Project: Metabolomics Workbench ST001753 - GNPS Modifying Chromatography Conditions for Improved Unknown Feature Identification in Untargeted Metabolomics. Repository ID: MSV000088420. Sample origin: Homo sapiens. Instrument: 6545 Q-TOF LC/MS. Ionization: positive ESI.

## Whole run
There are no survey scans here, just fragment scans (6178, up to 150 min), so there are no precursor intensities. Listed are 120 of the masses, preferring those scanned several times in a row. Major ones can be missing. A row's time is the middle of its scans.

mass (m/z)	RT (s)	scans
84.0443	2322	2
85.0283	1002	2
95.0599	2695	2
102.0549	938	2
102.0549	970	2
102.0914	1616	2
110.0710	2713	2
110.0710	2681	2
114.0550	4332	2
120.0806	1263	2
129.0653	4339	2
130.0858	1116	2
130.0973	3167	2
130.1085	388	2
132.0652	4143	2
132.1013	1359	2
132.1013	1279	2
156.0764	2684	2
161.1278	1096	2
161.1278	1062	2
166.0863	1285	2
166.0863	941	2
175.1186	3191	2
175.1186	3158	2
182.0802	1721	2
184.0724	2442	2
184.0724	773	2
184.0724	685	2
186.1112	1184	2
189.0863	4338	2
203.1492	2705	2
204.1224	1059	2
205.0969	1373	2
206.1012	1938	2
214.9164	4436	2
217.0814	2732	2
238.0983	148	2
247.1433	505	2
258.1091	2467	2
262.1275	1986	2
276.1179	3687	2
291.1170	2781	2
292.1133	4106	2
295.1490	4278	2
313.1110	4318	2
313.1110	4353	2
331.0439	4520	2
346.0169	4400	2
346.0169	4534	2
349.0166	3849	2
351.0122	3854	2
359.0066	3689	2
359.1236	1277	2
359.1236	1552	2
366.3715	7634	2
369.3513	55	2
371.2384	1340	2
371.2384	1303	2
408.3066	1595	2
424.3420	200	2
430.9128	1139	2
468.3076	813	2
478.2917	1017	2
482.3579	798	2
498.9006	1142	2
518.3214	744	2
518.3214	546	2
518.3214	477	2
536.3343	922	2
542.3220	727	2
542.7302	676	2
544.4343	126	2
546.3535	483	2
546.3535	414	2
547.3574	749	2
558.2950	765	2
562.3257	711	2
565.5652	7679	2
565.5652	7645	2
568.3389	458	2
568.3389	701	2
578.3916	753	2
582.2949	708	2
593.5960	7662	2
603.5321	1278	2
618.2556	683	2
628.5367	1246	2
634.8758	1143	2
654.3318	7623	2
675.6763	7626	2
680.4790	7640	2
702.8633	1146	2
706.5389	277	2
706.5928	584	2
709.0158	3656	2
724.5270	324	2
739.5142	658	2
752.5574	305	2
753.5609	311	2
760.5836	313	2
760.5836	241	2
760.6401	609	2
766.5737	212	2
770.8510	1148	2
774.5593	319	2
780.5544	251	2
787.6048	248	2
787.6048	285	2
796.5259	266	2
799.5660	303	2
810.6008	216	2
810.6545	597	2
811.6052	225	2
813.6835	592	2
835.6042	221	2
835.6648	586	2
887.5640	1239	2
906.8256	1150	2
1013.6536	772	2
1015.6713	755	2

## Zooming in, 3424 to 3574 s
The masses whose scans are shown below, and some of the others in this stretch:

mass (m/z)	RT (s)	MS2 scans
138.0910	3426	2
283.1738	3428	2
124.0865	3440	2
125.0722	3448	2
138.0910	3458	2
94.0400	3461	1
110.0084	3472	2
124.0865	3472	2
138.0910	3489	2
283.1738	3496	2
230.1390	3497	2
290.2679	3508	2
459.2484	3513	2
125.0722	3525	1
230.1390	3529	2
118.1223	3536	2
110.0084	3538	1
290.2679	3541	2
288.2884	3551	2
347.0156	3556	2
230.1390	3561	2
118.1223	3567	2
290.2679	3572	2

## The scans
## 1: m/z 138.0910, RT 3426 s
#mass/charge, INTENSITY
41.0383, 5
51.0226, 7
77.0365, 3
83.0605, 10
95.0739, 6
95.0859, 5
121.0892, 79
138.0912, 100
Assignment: Composition C8H12NO+; not identified further. Estimated probability 1.00.
Annotated peaks:
41.0383: C3H5+
51.0226: C4H3+
95.0859: C7H11+
121.0892: C8H11N+•
138.0912: C8H12NO+ (precursor)
Chance of each structure for C8H12NO [M]+:
1-hydroxy-2,4,6-trimethylpyridin-1-ium, Cc1cc(C)[n+](O)c(C)c1 (13%)
1-hydroxy-2,3,6-trimethylpyridin-1-ium, Cc1ccc(C)[n+](O)c1C (12%)
1-hydroxy-2,3,4-trimethylpyridin-1-ium, Cc1cc[n+](O)c(C)c1C (5%)
1-hydroxy-3,4,5-trimethylpyridin-1-ium, Cc1c[n+](O)cc(C)c1C (4%)
1-hydroxy-2,4,5-trimethylpyridin-1-ium, Cc1cc(C)[n+](O)cc1C (4%)
something else (62%)

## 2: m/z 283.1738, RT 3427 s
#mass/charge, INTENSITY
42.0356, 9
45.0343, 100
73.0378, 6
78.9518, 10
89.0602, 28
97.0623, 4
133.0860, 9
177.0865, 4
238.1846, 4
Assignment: [M+H]+ of C12H26O7: Hexaethylene glycol, OCCOCCOCCOCCOCCOCCO. Estimated probability 0.94. Class: Organooxygen compounds.
Annotated peaks:
45.0343: C2H5O+
89.0602: C4H9O2+ from *CCOCCO
133.0860: C6H13O3+ from *CCOCCOCCO
Chance of each structure for C12H26O7 [M+H]+:
Hexaethylene glycol, OCCOCCOCCOCCOCCOCCO (94%)
something else (6%)

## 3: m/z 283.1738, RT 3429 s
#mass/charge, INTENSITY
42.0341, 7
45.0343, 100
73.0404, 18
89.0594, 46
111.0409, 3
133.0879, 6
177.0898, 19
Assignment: [M+H]+ of C12H26O7: Hexaethylene glycol, OCCOCCOCCOCCOCCOCCO. Estimated probability 0.95. Class: Organooxygen compounds.
Annotated peaks:
45.0343: C2H5O+
89.0594: C4H9O2+ from *CCOCCO
Chance of each structure for C12H26O7 [M+H]+:
Hexaethylene glycol, OCCOCCOCCOCCOCCOCCO (95%)
something else (5%)

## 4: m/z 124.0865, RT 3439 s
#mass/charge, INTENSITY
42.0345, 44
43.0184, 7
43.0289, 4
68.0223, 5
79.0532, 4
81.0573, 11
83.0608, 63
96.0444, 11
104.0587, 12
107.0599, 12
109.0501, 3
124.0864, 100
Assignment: Composition C6H10N3+; not identified further. Estimated probability 1.00.
Annotated peaks:
42.0345: C2H4N+
83.0608: C4H7N2+
107.0599: C6H7N2+
124.0864: C6H10N3+ (precursor)

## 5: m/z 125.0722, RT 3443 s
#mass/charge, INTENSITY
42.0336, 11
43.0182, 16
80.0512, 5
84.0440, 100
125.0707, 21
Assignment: Composition C6H9N2O+; not identified further. Estimated probability 0.91.
Annotated peaks:
42.0336: C2H4N+
43.0182: C2H3O+
84.0440: C4H6NO+
125.0707: C6H9N2O+ (precursor)

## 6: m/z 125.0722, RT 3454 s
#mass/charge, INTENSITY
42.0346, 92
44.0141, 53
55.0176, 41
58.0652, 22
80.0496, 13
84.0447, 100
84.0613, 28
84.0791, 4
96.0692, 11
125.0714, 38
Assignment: Composition C6H9N2O+; not identified further. Estimated probability 0.91.
Annotated peaks:
42.0346: C2H4N+
55.0176: C3H3O+
58.0652: C3H8N+
80.0496: C5H6N+
84.0447: C4H6NO+
125.0714: C6H9N2O+ (precursor)

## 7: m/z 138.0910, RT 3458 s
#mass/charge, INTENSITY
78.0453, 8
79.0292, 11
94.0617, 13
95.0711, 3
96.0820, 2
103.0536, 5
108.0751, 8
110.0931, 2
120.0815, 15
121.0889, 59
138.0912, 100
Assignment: Composition C8H12NO+; not identified further. Estimated probability 1.00.
Annotated peaks:
78.0453: C6H6+•
103.0536: C8H7+
120.0815: C8H10N+
121.0889: C8H11N+•
138.0912: C8H12NO+ (precursor)
Chance of each structure:
2,4,6-Trimethylpyridine 1-oxide, Cc1cc(C)[n+]([O-])c(C)c1 as [M+H]+ (4%)
1-hydroxy-2,4,5-trimethylpyridin-1-ium, Cc1cc(C)[n+](O)cc1C as [M]+ (4%)
1-hydroxy-2,3,6-trimethylpyridin-1-ium, Cc1ccc(C)[n+](O)c1C as [M]+ (4%)
something else (88%)

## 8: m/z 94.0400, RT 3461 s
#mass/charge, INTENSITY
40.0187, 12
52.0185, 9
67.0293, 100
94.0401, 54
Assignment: C4H4N3+; most likely C4H3N3 as [M+H]+. No structure assigned. Estimated probability 0.99.
Annotated peaks:
40.0187: C2H2N+
52.0185: C3H2N+
67.0293: C3H3N2+
94.0401: C4H4N3+ (precursor)

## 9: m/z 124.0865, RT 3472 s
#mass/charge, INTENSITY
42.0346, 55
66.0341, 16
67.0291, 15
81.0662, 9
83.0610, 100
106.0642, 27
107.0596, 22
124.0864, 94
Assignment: Composition C6H10N3+; not identified further. Estimated probability 1.00.
Annotated peaks:
42.0346: C2H4N+
66.0341: C4H4N+
67.0291: C3H3N2+
83.0610: C4H7N2+
107.0596: C6H7N2+
124.0864: C6H10N3+ (precursor)

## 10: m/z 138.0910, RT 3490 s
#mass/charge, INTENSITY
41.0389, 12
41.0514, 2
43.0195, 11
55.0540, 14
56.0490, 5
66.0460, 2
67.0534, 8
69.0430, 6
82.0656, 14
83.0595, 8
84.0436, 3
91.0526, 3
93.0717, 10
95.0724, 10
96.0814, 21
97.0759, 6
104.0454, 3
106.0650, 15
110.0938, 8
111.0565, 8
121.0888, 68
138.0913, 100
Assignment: Composition C8H12NO+; not identified further. Estimated probability 0.99.
Annotated peaks:
41.0389: C3H5+
55.0540: C4H7+
56.0490: C3H6N+
67.0534: C5H7+
82.0656: C5H8N+
84.0436: C4H6NO+
96.0814: C6H10N+
106.0650: C7H8N+
121.0888: C8H11N+•
138.0913: C8H12NO+ (precursor)
Chance of each structure:
2,4,6-Trimethylpyridine 1-oxide, Cc1cc(C)[n+]([O-])c(C)c1 as [M+H]+ (17%)
1-hydroxy-3,4,5-trimethylpyridin-1-ium, Cc1c[n+](O)cc(C)c1C as [M]+ (9%)
1-hydroxy-2,3,4-trimethylpyridin-1-ium, Cc1cc[n+](O)c(C)c1C as [M]+ (9%)
1-hydroxy-2,3,6-trimethylpyridin-1-ium, Cc1ccc(C)[n+](O)c1C as [M]+ (8%)
2,4,5-trimethyl-1-oxidopyridin-1-ium, Cc1cc(C)[n+]([O-])cc1C as [M+H]+ (4%)
something else (53%)

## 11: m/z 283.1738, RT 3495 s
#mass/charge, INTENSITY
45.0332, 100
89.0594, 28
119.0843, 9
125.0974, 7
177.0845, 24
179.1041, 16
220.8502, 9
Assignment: [M+H]+ of C12H26O7: Hexaethylene glycol, OCCOCCOCCOCCOCCOCCO. Estimated probability 0.93. Class: Organooxygen compounds.
Annotated peaks:
45.0332: C2H5O+
89.0594: C4H9O2+ from *CCOCCO
119.0843: C9H11+
Chance of each structure for C12H26O7 [M+H]+:
Hexaethylene glycol, OCCOCCOCCOCCOCCOCCO (93%)
something else (7%)

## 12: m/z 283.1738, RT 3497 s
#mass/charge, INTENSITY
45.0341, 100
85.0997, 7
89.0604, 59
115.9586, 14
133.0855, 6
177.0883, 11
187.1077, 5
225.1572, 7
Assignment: [M+H]+ of C12H26O7: Hexaethylene glycol, OCCOCCOCCOCCOCCOCCO. Estimated probability 0.95. Class: Organooxygen compounds.
Annotated peaks:
45.0341: C2H5O+
89.0604: C4H9O2+ from *CCOCCO
133.0855: C6H13O3+ from *CCOCCOCCO
Chance of each structure for C12H26O7 [M+H]+:
Hexaethylene glycol, OCCOCCOCCOCCOCCOCCO (95%)
something else (5%)

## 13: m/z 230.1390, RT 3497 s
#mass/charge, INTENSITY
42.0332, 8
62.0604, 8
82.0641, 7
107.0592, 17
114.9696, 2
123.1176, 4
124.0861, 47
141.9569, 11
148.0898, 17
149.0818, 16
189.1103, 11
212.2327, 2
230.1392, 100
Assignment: Composition C12H16N5+; not identified further. Estimated probability 1.00. Class: Diazines.
Annotated peaks:
42.0332: C2H4N+
82.0641: C5H8N+
107.0592: C6H7N2+
124.0861: C6H10N3+
149.0818: C7H9N4+
230.1392: C12H16N5+ (precursor)

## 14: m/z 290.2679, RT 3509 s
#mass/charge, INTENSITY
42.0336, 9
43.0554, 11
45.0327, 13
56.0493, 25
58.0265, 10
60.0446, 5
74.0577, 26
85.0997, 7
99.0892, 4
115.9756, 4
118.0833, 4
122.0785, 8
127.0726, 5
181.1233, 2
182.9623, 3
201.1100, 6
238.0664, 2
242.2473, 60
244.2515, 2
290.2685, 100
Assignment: C16H36NO3+; most likely C16H35NO3 as [M+H]+. No structure assigned. This scan alone may not settle the call. Estimated probability 0.74.
Annotated peaks:
42.0336: C2H4N+
45.0327: C2H5O+
56.0493: C3H6N+
60.0446: C2H6NO+
242.2473: C15H32NO+
290.2685: C16H36NO3+ (precursor)
Chance of each structure for C16H35NO3 [M+H]+:
N,N-bis(2-hydroxyethyl)dodecan-1-amine oxide, CCCCCCCCCCCC[N+]([O-])(CCO)CCO (40%)
something else (60%)

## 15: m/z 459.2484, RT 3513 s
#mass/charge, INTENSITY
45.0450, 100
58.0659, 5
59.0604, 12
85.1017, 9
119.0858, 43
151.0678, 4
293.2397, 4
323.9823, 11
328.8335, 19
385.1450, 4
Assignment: Fragments with one fitting formula: 119.0858 C9H11+, 85.1017 C6H13+, 59.0604 C2H7N2+, 58.0659 C3H8N+. Formula candidates: C25H35N2O6+, score 0.23.

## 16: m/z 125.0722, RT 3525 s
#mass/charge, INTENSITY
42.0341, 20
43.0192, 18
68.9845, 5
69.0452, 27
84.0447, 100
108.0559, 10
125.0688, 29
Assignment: Fragments with one fitting formula: 84.0447 C4H6NO+, 69.0452 C3H5N2+, 42.0341 C2H4N+. Possible markers: 84.0447 (glutamate or glutamine fragment).

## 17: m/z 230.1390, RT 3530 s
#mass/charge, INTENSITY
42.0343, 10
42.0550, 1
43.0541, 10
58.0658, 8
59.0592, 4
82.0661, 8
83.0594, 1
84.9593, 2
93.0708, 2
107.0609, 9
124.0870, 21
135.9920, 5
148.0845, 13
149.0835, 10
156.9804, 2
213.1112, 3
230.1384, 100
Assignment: Composition C12H16N5+; not identified further. Estimated probability 0.92. Class: Diazines. This scan alone may not settle the call.
Annotated peaks:
42.0343: C2H4N+
43.0541: C3H7+
58.0658: C3H8N+
107.0609: C6H7N2+
124.0870: C6H10N3+
230.1384: C12H16N5+ (precursor)

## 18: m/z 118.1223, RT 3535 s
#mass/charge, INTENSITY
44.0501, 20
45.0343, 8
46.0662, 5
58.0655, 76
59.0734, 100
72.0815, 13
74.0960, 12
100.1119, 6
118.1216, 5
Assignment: [M+H]+ of C6H15NO, probably N,N-Diethylethanolamine, CCN(CC)CCO. Estimated probability 0.80. Class: Organonitrogen compounds.
Annotated peaks:
44.0501: C2H6N+
45.0343: C2H5O+
58.0655: C3H8N+
72.0815: C4H10N+
74.0960: C4H12N+
100.1119: C6H14N+
118.1216: C6H16NO+ (precursor)
Chance of each structure for C6H15NO [M+H]+:
N,N-Diethylethanolamine, CCN(CC)CCO (80%)
something else (20%)

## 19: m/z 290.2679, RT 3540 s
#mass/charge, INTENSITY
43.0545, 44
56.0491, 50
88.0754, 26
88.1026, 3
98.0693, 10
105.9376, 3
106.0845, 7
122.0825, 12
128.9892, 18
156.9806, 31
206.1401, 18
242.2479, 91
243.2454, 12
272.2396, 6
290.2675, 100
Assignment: C16H36NO3+; most likely C16H35NO3 as [M+H]+. No structure assigned. Estimated probability 0.78.
Annotated peaks:
43.0545: C3H7+
56.0491: C3H6N+
88.0754: C4H10NO+
242.2479: C15H32NO+
290.2675: C16H36NO3+ (precursor)

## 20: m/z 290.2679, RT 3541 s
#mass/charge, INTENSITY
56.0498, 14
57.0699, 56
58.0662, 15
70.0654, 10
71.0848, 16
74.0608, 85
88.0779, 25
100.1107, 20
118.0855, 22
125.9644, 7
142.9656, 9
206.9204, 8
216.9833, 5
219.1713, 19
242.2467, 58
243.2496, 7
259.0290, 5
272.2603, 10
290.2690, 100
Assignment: Composition C16H36NO3+; not identified further. Estimated probability 0.99. Class: Organonitrogen compounds.
Annotated peaks:
56.0498: C3H6N+
57.0699: C4H9+
70.0654: C4H8N+
71.0848: C5H11+
74.0608: C3H8NO+
118.0855: C5H12NO2+
242.2467: C15H32NO+
290.2690: C16H36NO3+ (precursor)
Chance of each structure for C16H35NO3 [M+H]+:
N,N-bis(2-hydroxyethyl)dodecan-1-amine oxide, CCCCCCCCCCCC[N+]([O-])(CCO)CCO (52%)
something else (48%)

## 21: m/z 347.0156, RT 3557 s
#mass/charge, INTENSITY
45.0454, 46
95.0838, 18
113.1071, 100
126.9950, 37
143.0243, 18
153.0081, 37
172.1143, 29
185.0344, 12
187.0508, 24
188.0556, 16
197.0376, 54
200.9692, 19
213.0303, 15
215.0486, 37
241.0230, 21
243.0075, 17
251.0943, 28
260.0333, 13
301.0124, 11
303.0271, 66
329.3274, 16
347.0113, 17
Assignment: Precursor loses CO2 to 303.0271. Fragments with one fitting formula: 113.1071 C6H13N2+.

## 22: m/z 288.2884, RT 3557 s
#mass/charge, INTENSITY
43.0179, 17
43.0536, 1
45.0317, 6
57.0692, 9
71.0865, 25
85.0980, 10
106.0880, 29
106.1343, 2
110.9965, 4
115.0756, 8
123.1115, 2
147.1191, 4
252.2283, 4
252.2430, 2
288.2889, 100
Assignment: Tentative composition C17H38NO2+.

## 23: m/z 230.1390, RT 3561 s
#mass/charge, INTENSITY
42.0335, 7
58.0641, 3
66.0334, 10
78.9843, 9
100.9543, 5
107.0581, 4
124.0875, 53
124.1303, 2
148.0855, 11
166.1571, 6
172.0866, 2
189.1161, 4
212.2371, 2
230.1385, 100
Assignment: Composition C12H16N5+; not identified further. Estimated probability 0.98. Class: Diazines. This scan alone may not settle the call.
Annotated peaks:
42.0335: C2H4N+
58.0641: C3H8N+
66.0334: C4H4N+
124.0875: C6H10N3+
230.1385: C12H16N5+ (precursor)

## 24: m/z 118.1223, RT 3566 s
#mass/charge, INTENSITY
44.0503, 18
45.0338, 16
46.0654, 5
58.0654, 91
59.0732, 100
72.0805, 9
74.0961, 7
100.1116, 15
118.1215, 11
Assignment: [M+H]+ of C6H15NO, probably N,N-Diethylethanolamine, CCN(CC)CCO. Estimated probability 0.80. Class: Organonitrogen compounds.
Annotated peaks:
44.0503: C2H6N+
45.0338: C2H5O+
46.0654: C2H8N+
58.0654: C3H8N+
72.0805: C4H10N+
74.0961: C4H12N+
100.1116: C6H14N+
118.1215: C6H16NO+ (precursor)
Chance of each structure for C6H15NO [M+H]+:
N,N-Diethylethanolamine, CCN(CC)CCO (80%)
something else (20%)

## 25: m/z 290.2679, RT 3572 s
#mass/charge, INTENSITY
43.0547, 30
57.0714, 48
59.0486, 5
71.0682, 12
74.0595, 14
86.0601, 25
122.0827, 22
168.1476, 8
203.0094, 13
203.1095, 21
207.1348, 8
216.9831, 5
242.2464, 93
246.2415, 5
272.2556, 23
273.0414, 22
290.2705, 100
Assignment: C16H36NO3+; most likely C16H35NO3 as [M+H]+. No structure assigned. Estimated probability 0.81.
Annotated peaks:
43.0547: C3H7+
59.0486: C3H7O+
74.0595: C3H8NO+
86.0601: C4H8NO+
242.2464: C15H32NO+
246.2415: C14H32NO2+
290.2705: C16H36NO3+ (precursor)
Chance of each structure for C16H32O3 [M+NH4]+:
hydroxyhexadecanoate, CCCCCCCCCCCCCCC(O)C(=O)O (13%)
something else (87%)

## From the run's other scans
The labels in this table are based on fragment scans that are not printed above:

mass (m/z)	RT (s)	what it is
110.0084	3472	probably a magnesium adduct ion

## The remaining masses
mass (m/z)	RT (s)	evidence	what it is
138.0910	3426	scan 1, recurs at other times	C8H12NO+ (perhaps background, or a peak's tail)
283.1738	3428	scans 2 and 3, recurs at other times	Hexaethylene glycol, C12H26O7 [M+H]+, usually a lab contaminant (perhaps background, or a peak's tail)
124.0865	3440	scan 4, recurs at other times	C6H10N3+ (perhaps background, or a peak's tail)
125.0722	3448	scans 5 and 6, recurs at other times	C6H9N2O+ (perhaps background, or a peak's tail)
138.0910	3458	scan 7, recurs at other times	C8H12NO+ (perhaps background, or a peak's tail)
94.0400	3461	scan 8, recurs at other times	probably C4H3N3 [M+H]+ (perhaps background, or a peak's tail)
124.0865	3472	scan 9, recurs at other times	C6H10N3+ (perhaps background, or a peak's tail)
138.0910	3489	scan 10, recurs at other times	C8H12NO+ (perhaps background, or a peak's tail)
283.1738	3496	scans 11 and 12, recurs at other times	Hexaethylene glycol, C12H26O7 [M+H]+, usually a lab contaminant (perhaps background, or a peak's tail)
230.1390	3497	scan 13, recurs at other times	C12H16N5+ (perhaps background, or a peak's tail)
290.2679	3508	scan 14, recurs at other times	probably C16H35NO3 [M+H]+ (perhaps background, or a peak's tail)
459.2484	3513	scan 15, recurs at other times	no label (perhaps background, or a peak's tail)
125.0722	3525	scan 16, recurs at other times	no label (perhaps background, or a peak's tail)
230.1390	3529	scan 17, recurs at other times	probably C12H16N5+ (perhaps background, or a peak's tail)
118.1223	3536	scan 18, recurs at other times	likely N,N-Diethylethanolamine, C6H15NO [M+H]+, usually a lab contaminant (perhaps background, or a peak's tail)
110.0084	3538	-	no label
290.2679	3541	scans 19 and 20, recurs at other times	probably C16H35NO3 [M+H]+ (perhaps background, or a peak's tail)
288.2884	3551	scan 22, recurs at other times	tentatively C17H38NO2+ (perhaps background, or a peak's tail)
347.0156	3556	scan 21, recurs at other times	no label (perhaps background, or a peak's tail)
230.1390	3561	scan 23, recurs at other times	probably C12H16N5+ (perhaps background, or a peak's tail)
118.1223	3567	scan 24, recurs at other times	likely N,N-Diethylethanolamine, C6H15NO [M+H]+, usually a lab contaminant (perhaps background, or a peak's tail)
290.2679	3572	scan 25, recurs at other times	probably C16H35NO3 [M+H]+ (perhaps background, or a peak's tail)